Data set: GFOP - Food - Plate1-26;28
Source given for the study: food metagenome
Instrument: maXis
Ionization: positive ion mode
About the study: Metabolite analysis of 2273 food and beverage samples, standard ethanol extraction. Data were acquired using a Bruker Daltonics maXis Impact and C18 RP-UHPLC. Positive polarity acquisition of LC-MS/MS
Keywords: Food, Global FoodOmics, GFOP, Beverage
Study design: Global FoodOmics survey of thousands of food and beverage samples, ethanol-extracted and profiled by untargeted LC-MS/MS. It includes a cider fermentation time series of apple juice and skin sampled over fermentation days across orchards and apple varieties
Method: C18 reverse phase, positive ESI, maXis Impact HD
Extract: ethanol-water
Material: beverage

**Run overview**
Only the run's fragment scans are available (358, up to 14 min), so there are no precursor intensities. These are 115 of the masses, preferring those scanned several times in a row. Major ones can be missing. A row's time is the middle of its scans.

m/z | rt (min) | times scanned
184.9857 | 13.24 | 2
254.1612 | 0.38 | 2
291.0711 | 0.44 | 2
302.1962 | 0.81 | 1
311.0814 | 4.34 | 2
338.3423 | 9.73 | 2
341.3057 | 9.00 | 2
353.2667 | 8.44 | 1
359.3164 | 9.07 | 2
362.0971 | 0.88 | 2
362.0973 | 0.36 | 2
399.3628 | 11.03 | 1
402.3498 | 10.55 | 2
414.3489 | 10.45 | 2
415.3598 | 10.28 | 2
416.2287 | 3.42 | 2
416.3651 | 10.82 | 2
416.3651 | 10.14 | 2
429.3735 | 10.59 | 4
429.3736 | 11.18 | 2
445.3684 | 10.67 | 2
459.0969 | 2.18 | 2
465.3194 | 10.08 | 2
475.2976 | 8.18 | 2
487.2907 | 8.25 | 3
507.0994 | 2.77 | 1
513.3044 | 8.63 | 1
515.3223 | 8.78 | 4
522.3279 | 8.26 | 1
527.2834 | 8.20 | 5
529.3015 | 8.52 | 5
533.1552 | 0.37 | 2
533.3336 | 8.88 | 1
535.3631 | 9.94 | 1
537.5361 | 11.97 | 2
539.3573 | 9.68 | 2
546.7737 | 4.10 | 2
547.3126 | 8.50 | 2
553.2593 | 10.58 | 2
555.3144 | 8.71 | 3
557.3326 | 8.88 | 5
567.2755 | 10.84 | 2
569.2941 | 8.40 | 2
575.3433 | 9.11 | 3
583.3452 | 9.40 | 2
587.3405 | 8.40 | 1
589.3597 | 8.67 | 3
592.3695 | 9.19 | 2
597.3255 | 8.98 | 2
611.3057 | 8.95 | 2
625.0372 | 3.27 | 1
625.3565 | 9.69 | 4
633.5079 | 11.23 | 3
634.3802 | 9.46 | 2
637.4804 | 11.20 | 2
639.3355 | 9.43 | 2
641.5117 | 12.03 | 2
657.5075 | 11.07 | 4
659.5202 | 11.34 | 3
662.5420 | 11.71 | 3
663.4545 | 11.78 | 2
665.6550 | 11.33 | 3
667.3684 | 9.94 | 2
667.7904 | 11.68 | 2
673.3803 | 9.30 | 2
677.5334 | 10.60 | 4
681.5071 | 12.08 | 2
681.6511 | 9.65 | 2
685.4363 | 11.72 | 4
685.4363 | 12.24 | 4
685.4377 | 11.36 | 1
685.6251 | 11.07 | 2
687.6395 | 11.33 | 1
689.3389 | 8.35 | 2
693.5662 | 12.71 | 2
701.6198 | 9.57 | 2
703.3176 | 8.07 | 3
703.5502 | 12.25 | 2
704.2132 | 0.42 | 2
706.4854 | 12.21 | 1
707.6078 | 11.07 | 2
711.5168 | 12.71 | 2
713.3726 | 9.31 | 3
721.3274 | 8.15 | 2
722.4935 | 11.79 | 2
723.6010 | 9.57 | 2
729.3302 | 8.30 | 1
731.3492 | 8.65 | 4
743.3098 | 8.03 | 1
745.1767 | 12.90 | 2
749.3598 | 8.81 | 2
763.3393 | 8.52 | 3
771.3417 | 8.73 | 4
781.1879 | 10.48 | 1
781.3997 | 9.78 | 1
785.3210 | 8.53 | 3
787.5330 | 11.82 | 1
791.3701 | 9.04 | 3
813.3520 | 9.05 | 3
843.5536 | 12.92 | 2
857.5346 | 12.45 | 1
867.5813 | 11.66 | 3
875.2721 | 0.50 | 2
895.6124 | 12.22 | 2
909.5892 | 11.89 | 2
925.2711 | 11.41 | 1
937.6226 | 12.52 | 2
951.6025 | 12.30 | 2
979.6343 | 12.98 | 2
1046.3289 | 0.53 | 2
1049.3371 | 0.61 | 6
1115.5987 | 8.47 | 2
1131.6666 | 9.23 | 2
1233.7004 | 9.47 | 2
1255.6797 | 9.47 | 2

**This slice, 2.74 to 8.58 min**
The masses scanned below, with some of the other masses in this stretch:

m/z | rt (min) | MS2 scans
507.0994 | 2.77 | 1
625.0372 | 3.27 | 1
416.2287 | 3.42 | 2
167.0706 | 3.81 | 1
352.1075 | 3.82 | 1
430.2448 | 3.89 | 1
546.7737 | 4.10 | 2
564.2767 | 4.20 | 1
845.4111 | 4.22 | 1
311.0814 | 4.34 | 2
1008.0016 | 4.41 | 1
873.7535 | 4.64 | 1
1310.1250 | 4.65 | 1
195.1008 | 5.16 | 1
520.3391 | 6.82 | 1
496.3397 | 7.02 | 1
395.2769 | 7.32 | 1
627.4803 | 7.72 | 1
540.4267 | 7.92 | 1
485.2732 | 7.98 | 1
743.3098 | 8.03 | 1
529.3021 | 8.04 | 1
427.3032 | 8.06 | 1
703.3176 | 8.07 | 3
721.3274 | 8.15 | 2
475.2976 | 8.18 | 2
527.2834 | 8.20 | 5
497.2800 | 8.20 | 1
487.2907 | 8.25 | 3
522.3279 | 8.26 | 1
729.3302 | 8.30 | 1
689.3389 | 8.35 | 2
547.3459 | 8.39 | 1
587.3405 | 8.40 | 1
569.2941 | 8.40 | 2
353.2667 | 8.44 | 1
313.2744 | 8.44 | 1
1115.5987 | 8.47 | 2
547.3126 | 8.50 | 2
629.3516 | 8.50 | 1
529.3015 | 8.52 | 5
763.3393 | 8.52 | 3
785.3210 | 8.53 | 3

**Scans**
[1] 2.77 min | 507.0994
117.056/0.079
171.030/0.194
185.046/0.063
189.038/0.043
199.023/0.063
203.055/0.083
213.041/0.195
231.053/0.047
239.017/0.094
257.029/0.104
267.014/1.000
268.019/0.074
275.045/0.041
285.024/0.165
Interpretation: Likely formula C19H22O16 ([M+H]+, ion C19H23O16+). (p = 0.82).
Annotated peaks:
285.024: C11H9O9+
267.014: C11H7O8+
257.029: C10H9O8+
213.041: C9H9O6+
203.055: C8H11O6+
185.046: C8H9O5+
171.030: C7H7O5+
117.056: C5H9O3+

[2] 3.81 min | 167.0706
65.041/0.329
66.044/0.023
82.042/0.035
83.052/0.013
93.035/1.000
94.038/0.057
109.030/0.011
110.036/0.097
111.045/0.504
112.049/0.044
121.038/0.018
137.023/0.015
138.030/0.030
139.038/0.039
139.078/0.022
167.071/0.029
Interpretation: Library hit: 3-Ethoxy-4-hydroxybenzaldehyde; C9H10O3; [M+H]+; c1(C=O)ccc(O)c(OCC)c1. Class: Organooxygen compounds.
Annotated peaks:
167.071: C9H11O3+ precursor
111.045: C6H7O2+ (loss of C3H4O)
93.035: C6H5O+ (loss of C3H6O2)

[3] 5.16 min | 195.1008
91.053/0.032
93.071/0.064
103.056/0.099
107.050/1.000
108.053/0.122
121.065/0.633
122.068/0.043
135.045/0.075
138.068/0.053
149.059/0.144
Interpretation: Likely formula C11H14O3 ([M+H]+, ion C11H15O3+). (p = 0.98).
Candidates for C11H14O3 [M+H]+, with the chance of each:
Ethyl 3-(2-hydroxyphenyl)propanoate, CCOC(=O)CCc1ccccc1O (46%)
ethyl 3-(3-oxocyclohexa-1,5-dien-1-yl)propanoate, CCOC(=O)CCC1=CC(=O)CC=C1 (8%)
Ethyl 3-(4-hydroxyphenyl)propanoate, CCOC(=O)CCc1ccc(O)cc1 (7%)
not listed (39%)
Annotated peaks:
135.045: C8H7O2+ (loss of C3H8O)
121.065: C8H9O+ (loss of C3H6O2)
107.050: C7H7O+ (loss of C4H8O2)
93.071: C7H9+

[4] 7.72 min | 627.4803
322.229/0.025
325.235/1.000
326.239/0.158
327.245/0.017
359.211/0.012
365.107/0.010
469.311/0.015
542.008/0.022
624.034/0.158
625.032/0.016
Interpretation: The ion is C34H68NaO8+. (p = 0.93).
Annotated peaks:
325.235: C17H34NaO4+

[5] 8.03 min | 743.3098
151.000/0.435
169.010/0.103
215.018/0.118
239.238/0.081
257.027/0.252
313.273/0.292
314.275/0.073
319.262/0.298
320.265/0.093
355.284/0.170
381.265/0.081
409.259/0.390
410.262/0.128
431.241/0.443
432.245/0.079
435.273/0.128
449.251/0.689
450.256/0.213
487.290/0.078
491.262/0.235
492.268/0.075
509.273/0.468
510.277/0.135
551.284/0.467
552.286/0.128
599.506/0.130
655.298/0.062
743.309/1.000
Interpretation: Likely formula C33H52O17 ([M+Na]+, ion C33H52NaO17+). Another ion of the same compound would help confirm this. (p = 0.81).
Annotated peaks:
743.309: C33H52NaO17+ precursor
491.262: C25H40NaO8+
449.251: C23H38NaO7+
435.273: C23H40NaO6+
431.241: C23H36NaO6+
319.262: C19H36NaO2+
313.273: C19H37O3+
257.027: C8H10NaO8+
239.238: C16H31O+
151.000: C5H4NaO4+

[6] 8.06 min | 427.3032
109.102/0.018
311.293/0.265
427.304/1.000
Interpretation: The ion is C22H44NaO6+. Another ion of the same compound would help confirm this.

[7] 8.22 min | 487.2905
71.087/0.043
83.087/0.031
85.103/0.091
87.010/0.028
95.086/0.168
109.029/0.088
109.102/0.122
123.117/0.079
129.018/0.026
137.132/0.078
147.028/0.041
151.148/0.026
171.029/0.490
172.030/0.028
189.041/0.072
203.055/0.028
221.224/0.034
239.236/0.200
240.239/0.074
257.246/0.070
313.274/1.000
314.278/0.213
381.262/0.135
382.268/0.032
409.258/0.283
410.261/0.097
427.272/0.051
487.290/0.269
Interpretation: Low-mass fragments fit 137.132 C10H17+, 123.117 C9H15+, 109.102 C8H13+, 95.086 C7H11+.

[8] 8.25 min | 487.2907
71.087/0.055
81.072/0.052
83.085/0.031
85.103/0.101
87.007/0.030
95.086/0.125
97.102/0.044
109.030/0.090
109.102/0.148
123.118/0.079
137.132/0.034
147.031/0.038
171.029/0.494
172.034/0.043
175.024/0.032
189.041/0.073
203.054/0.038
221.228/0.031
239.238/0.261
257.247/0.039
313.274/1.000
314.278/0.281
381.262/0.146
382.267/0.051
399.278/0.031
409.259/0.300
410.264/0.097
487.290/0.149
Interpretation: Low-mass fragments fit 123.118 C9H15+, 109.102 C8H13+, 95.086 C7H11+.

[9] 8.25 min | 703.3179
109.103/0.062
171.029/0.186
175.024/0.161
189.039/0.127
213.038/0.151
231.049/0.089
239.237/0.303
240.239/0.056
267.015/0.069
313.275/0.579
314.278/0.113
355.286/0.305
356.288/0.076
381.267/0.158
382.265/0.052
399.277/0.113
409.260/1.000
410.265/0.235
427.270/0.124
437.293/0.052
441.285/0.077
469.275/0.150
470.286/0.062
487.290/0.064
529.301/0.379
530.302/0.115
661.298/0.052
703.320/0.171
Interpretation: This mass peaks at the same time as that of scan 5, and the two masses fit one molecule, C33H52O17, as [M+Na]+ there and [M+H-H2O]+ here. So this ion is probably C33H51O16+.
Annotated peaks:
703.320: C33H51O16+ precursor
529.301: C27H45O10+
487.290: C25H43O9+
441.285: C24H41O7+
437.293: C25H41O6+
427.270: C23H39O7+
409.260: C23H37O6+
399.277: C22H39O6+
381.267: C22H37O5+
355.286: C21H39O4+
313.275: C19H37O3+
267.015: C11H7O8+
239.237: C16H31O+
189.039: C7H9O6+
175.024: C6H7O6+
171.029: C7H7O5+

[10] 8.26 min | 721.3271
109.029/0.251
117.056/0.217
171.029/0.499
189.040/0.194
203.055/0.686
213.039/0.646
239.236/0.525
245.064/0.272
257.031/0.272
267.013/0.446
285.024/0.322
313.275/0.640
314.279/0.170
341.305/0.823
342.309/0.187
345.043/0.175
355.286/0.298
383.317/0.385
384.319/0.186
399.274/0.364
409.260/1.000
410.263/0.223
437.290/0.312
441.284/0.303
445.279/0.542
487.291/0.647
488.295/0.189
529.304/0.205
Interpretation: Likely formula C33H52O17 ([M+H]+, ion C33H53O17+). (p = 0.87). Class: Carboxylic acids and derivatives.
Annotated peaks:
529.304: C27H45O10+
487.291: C25H43O9+
445.279: C23H41O8+
441.284: C24H41O7+
437.290: C25H41O6+
409.260: C23H37O6+
399.274: C22H39O6+
383.317: C23H43O4+
355.286: C21H39O4+
341.305: C21H41O3+
313.275: C19H37O3+
285.024: C11H9O9+
267.013: C11H7O8+
257.031: C10H9O8+
213.039: C9H9O6+
203.055: C8H11O6+
189.040: C7H9O6+
171.029: C7H7O5+
117.056: C5H9O3+
109.029: C6H5O2+

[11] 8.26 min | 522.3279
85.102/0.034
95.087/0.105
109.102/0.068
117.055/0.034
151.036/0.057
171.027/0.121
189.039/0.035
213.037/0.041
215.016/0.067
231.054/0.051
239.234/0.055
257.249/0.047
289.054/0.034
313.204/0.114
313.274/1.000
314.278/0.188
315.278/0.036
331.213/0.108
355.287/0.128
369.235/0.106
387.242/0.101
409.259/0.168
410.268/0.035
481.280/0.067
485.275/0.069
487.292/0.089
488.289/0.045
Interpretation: Low-mass fragments fit 109.102 C8H13+, 95.087 C7H11+.

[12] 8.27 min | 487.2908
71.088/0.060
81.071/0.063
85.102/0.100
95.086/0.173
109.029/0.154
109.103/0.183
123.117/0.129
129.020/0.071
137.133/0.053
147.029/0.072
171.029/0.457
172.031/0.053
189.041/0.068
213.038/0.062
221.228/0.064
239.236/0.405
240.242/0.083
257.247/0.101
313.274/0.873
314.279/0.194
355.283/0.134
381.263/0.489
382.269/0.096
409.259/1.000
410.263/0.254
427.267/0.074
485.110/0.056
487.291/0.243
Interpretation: Low-mass fragments fit 137.133 C10H17+, 129.020 C5H5O4+, 123.117 C9H15+, 109.103 C8H13+, 109.029 C6H5O2+, 95.086 C7H11+, 85.102 C6H13+, 81.071 C6H9+.

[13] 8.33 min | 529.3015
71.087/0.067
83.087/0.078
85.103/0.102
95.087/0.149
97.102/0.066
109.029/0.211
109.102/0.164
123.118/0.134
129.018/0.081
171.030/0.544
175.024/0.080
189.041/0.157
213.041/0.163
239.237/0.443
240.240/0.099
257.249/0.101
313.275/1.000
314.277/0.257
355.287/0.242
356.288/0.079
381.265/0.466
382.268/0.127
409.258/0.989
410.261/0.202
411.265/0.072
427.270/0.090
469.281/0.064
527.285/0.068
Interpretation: Low-mass fragments fit 123.118 C9H15+, 109.102 C8H13+, 97.102 C7H13+, 95.087 C7H11+, 71.087 C5H11+.

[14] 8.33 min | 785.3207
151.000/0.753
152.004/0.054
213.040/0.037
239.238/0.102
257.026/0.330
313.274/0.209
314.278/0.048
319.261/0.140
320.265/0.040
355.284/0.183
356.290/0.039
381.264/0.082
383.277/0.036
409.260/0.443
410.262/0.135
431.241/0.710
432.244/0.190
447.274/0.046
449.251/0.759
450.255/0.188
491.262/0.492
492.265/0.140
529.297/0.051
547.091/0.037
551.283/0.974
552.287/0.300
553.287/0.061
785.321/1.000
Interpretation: Tentatively CCCCCCCCCCCCCCCC(=O)OCC(COC(=O)C(OC(C)=O)C(OC(C)=O)C(=O)O)OC(=O)C(OC(C)=O)C(OC(C)=O)C(=O)O or a related isomer (C35H54O18, [M+Na]+). (p = 0.51). Class: Carboxylic acids and derivatives.
Annotated peaks:
785.321: C35H54NaO18+ precursor
551.283: C27H44NaO10+
491.262: C25H40NaO8+
449.251: C23H38NaO7+
319.261: C19H36NaO2+
313.274: C19H37O3+
257.026: C8H10NaO8+
239.238: C16H31O+
151.000: C5H4NaO4+

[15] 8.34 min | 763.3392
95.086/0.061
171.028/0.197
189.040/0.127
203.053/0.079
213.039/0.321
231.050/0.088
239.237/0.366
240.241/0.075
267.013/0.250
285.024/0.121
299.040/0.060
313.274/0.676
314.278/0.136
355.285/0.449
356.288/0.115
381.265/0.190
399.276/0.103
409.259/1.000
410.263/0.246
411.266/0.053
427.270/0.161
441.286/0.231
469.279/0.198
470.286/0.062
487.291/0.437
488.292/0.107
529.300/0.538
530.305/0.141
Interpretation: Elutes with scan 14, and together they fit one molecule, C35H54O18, as [M+Na]+ there and [M+H]+ here. Tentatively CCCCCCCCCCCCCCCC(=O)OCC(COC(=O)C(OC(C)=O)C(OC(C)=O)C(=O)O)OC(=O)C(OC(C)=O)C(OC(C)=O)C(=O)O or a related isomer (C35H54O18, [M+H]+). (p = 0.56). Class: Carboxylic acids and derivatives.
Annotated peaks:
529.300: C27H45O10+
487.291: C25H43O9+
469.279: C25H41O8+
441.286: C24H41O7+
427.270: C23H39O7+
409.259: C23H37O6+
399.276: C22H39O6+
381.265: C22H37O5+
355.285: C21H39O4+
313.274: C19H37O3+
299.040: C12H11O9+
285.024: C11H9O9+
267.013: C11H7O8+
239.237: C16H31O+
231.050: C9H11O7+
213.039: C9H9O6+
189.040: C7H9O6+
171.028: C7H7O5+
95.086: C7H11+

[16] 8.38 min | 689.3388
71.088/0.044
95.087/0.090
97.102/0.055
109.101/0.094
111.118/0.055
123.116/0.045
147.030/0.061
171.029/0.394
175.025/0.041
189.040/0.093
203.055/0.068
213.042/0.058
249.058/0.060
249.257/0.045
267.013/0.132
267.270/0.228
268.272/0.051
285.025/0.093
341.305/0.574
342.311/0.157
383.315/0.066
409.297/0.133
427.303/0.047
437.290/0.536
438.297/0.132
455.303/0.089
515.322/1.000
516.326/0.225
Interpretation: Low-mass fragments fit 111.118 C8H15+, 97.102 C7H13+, 95.087 C7H11+.

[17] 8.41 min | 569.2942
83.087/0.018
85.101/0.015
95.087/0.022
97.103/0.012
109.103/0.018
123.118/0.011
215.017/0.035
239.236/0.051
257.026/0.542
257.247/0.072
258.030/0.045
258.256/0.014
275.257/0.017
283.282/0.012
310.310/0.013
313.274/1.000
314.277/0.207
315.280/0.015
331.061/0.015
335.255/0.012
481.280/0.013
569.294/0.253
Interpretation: Ion formula probably C27H46NaO11+. (p = 0.54).
Candidates for C27H46O11 [M+Na]+, with the chance of each:
CCCCCCCCCCCCCCCC(=O)OCC(O)COC(=O)C(OC(C)=O)C(OC(C)=O)C(=O)O (33%)
CCCCCCCCCCCCCCCC(=O)OCC(CO)OC(=O)C(OC(C)=O)C(OC(C)=O)C(=O)O (7%)
not listed (60%)
Annotated peaks:
569.294: C27H46NaO11+ precursor
313.274: C19H37O3+
257.026: C8H10NaO8+

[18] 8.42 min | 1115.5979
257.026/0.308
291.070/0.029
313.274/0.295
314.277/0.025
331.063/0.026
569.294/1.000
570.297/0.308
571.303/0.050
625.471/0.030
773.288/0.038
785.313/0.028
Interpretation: The ion is C54H92NaO22+. Another ion of the same compound would help confirm this. Some main peaks are unassigned, so the spectrum may be mixed.

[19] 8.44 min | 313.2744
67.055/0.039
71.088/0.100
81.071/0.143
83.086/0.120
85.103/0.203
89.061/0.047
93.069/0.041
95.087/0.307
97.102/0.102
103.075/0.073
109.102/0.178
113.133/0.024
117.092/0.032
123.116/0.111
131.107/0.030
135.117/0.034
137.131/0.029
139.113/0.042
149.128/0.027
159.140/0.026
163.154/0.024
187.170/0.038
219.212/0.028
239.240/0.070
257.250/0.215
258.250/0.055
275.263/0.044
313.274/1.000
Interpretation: The ion is C19H37O3+. (p = 1.00). Class: Glycerolipids.
Annotated peaks:
313.274: C19H37O3+ precursor
257.250: C16H33O2+ (loss of C3H4O)
219.212: C16H27+
187.170: C11H23O2+
159.140: C9H19O2+
139.113: C9H15O+
135.117: C10H15+
131.107: C7H15O2+
117.092: C6H13O2+
113.133: C8H17+
109.102: C8H13+
103.075: C5H11O2+
97.102: C7H13+
95.087: C7H11+
83.086: C6H11+
81.071: C6H9+
67.055: C5H7+

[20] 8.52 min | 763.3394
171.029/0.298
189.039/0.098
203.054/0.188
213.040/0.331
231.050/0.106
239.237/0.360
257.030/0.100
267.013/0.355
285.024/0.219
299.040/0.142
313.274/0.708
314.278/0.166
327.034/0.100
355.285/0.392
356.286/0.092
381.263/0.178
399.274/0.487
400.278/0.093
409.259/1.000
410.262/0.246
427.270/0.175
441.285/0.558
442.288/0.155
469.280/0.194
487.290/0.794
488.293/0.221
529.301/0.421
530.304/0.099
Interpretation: Appears at about the same time as scan 14, and together they fit one molecule, C35H54O18, as [M+Na]+ there and [M+H]+ here. Tentatively CCCCCCCCCCCCCCCC(=O)OCC(COC(=O)C(OC(C)=O)C(OC(C)=O)C(=O)O)OC(=O)C(OC(C)=O)C(OC(C)=O)C(=O)O or a related isomer (C35H54O18, [M+H]+). (p = 0.56). Class: Carboxylic acids and derivatives.
Annotated peaks:
529.301: C27H45O10+
487.290: C25H43O9+
469.280: C25H41O8+
441.285: C24H41O7+
427.270: C23H39O7+
409.259: C23H37O6+
399.274: C22H39O6+
381.263: C22H37O5+
355.285: C21H39O4+
327.034: C13H11O10+
313.274: C19H37O3+
299.040: C12H11O9+
285.024: C11H9O9+
267.013: C11H7O8+
257.030: C10H9O8+
239.237: C16H31O+
231.050: C9H11O7+
213.040: C9H9O6+
171.029: C7H7O5+

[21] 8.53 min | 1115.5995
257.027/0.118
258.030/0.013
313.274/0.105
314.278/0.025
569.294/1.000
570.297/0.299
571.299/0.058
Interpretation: The ion is C54H92NaO22+. Another ion of the same compound would help confirm this. Some main peaks are unassigned, so the spectrum may be mixed.

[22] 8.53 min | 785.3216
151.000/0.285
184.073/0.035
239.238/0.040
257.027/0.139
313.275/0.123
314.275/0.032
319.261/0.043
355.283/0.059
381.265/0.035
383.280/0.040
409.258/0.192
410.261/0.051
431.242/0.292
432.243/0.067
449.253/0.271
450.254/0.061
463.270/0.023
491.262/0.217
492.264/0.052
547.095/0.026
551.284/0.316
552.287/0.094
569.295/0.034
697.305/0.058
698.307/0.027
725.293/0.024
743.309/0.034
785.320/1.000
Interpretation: Tentatively CCCCCCCCCCCCCCCC(=O)OCC(COC(=O)C(OC(C)=O)C(OC(C)=O)C(=O)O)OC(=O)C(OC(C)=O)C(OC(C)=O)C(=O)O or a related isomer (C35H54O18, [M+Na]+). (p = 0.51). Class: Carboxylic acids and derivatives.
Annotated peaks:
785.320: C35H54NaO18+ precursor
743.309: C33H52NaO17+ (loss of C2H2O)
491.262: C25H40NaO8+
355.283: C19H40NaO4+
319.261: C19H36NaO2+
313.275: C19H37O3+
257.027: C8H10NaO8+
239.238: C16H31O+
151.000: C5H4NaO4+

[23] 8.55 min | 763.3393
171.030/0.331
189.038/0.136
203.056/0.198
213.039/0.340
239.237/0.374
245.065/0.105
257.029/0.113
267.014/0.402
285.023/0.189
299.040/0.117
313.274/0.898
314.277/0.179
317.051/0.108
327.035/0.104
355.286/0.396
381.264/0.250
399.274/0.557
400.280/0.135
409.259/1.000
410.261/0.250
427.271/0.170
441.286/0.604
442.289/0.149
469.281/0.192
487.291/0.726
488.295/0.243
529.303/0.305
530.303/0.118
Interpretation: This mass peaks at the same time as that of scan 14, and the two masses fit one molecule, C35H54O18, as [M+Na]+ there and [M+H]+ here. Tentatively CCCCCCCCCCCCCCCC(=O)OCC(COC(=O)C(OC(C)=O)C(OC(C)=O)C(=O)O)OC(=O)C(OC(C)=O)C(OC(C)=O)C(=O)O or a related isomer (C35H54O18, [M+H]+). (p = 0.56). Class: Carboxylic acids and derivatives.
Annotated peaks:
530.303: C34H42O5+•
529.303: C27H45O10+
487.291: C25H43O9+
469.281: C25H41O8+
441.286: C24H41O7+
427.271: C23H39O7+
409.259: C23H37O6+
399.274: C22H39O6+
381.264: C22H37O5+
355.286: C21H39O4+
327.035: C13H11O10+
317.051: C12H13O10+
313.274: C19H37O3+
299.040: C12H11O9+
285.023: C11H9O9+
267.014: C11H7O8+
257.029: C10H9O8+
245.065: C10H13O7+
239.237: C16H31O+
213.039: C9H9O6+
203.056: C8H11O6+
171.030: C7H7O5+

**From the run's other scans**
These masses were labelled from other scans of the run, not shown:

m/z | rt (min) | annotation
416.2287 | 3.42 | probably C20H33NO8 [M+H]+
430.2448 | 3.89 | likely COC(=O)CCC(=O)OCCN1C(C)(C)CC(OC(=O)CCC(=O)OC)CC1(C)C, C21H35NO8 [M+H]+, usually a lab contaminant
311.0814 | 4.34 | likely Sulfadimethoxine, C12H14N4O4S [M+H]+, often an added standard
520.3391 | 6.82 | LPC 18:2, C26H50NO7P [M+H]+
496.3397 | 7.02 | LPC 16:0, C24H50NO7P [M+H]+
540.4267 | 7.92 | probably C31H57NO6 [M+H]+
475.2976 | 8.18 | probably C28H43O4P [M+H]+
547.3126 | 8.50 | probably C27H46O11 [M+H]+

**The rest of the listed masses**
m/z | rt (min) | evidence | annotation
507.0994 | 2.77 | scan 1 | probably C19H22O16 [M+H]+
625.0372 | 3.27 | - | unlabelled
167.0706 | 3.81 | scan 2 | putatively 3-Ethoxy-4-hydroxybenzaldehyde, C9H10O3 [M+H]+
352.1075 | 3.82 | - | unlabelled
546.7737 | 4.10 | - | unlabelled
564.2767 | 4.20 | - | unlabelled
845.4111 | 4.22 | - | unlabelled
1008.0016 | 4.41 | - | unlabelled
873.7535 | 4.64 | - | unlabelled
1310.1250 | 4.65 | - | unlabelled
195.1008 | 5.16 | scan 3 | probably C11H14O3 [M+H]+
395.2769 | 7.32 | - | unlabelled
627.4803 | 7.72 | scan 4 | C34H68NaO8+
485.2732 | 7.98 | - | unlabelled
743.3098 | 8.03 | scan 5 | probably C33H52O17 [M+Na]+
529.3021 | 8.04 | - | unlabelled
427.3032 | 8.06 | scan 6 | probably C22H44NaO6+
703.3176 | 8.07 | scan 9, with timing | probably [M+H-H2O]+ of the molecule that gives 721.3274 (C33H52O17)
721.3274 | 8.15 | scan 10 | probably C33H52O17 [M+H]+
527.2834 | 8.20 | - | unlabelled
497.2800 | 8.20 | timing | probably [M+Na]+ of the molecule that gives 475.2976 (C28H43O4P)
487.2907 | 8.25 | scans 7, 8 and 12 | unlabelled
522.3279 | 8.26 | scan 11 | unlabelled
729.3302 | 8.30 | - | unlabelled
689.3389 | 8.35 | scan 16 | unlabelled
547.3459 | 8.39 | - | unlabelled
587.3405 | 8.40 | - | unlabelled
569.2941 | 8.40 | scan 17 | tentatively C27H46NaO11+
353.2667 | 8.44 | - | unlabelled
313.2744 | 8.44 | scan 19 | C19H37O3+
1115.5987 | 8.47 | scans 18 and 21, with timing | probably [2M+Na]+ of the molecule that gives 547.3126 (C27H46O11)
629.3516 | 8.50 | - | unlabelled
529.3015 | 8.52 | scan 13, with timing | probably [M+H-H2O]+ of the molecule that gives 547.3126 (C27H46O11)
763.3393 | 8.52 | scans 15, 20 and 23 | tentatively CCCCCCCCCCCCCCCC(=O)OCC(COC(=O)C(OC(C)=O)C(OC(C)=O)C(=O)O)OC(=O)C(OC(C)=O)C(OC(C)=O)C(=O)O or an isomer, C35H54O18 [M+H]+
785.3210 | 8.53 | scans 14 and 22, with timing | probably [M+Na]+ of the molecule that gives 763.3393 (C35H54O18)

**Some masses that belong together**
- At 8.15 min, 2 masses probably come from one molecule, C33H52O17: 721.3274 [M+H]+ and 703.3176 [M+H-H2O]+.
- At 8.18 min, 2 masses probably come from one molecule, C28H43O4P: 475.2976 [M+H]+ and 497.2800 [M+Na]+.
- At 8.50 min, 3 masses probably come from one molecule, C27H46O11: 547.3126 [M+H]+, 529.3015 [M+H-H2O]+ and 1115.5987 [2M+Na]+.
- At 8.52 min, 2 masses probably come from one molecule, tentatively CCCCCCCCCCCCCCCC(=O)OCC(COC(=O)C(OC(C)=O)C(OC(C)=O)C(=O)O)OC(=O)C(OC(C)=O)C(OC(C)=O)C(=O)O or an isomer (C35H54O18): 763.3393 [M+H]+ and 785.3210 [M+Na]+.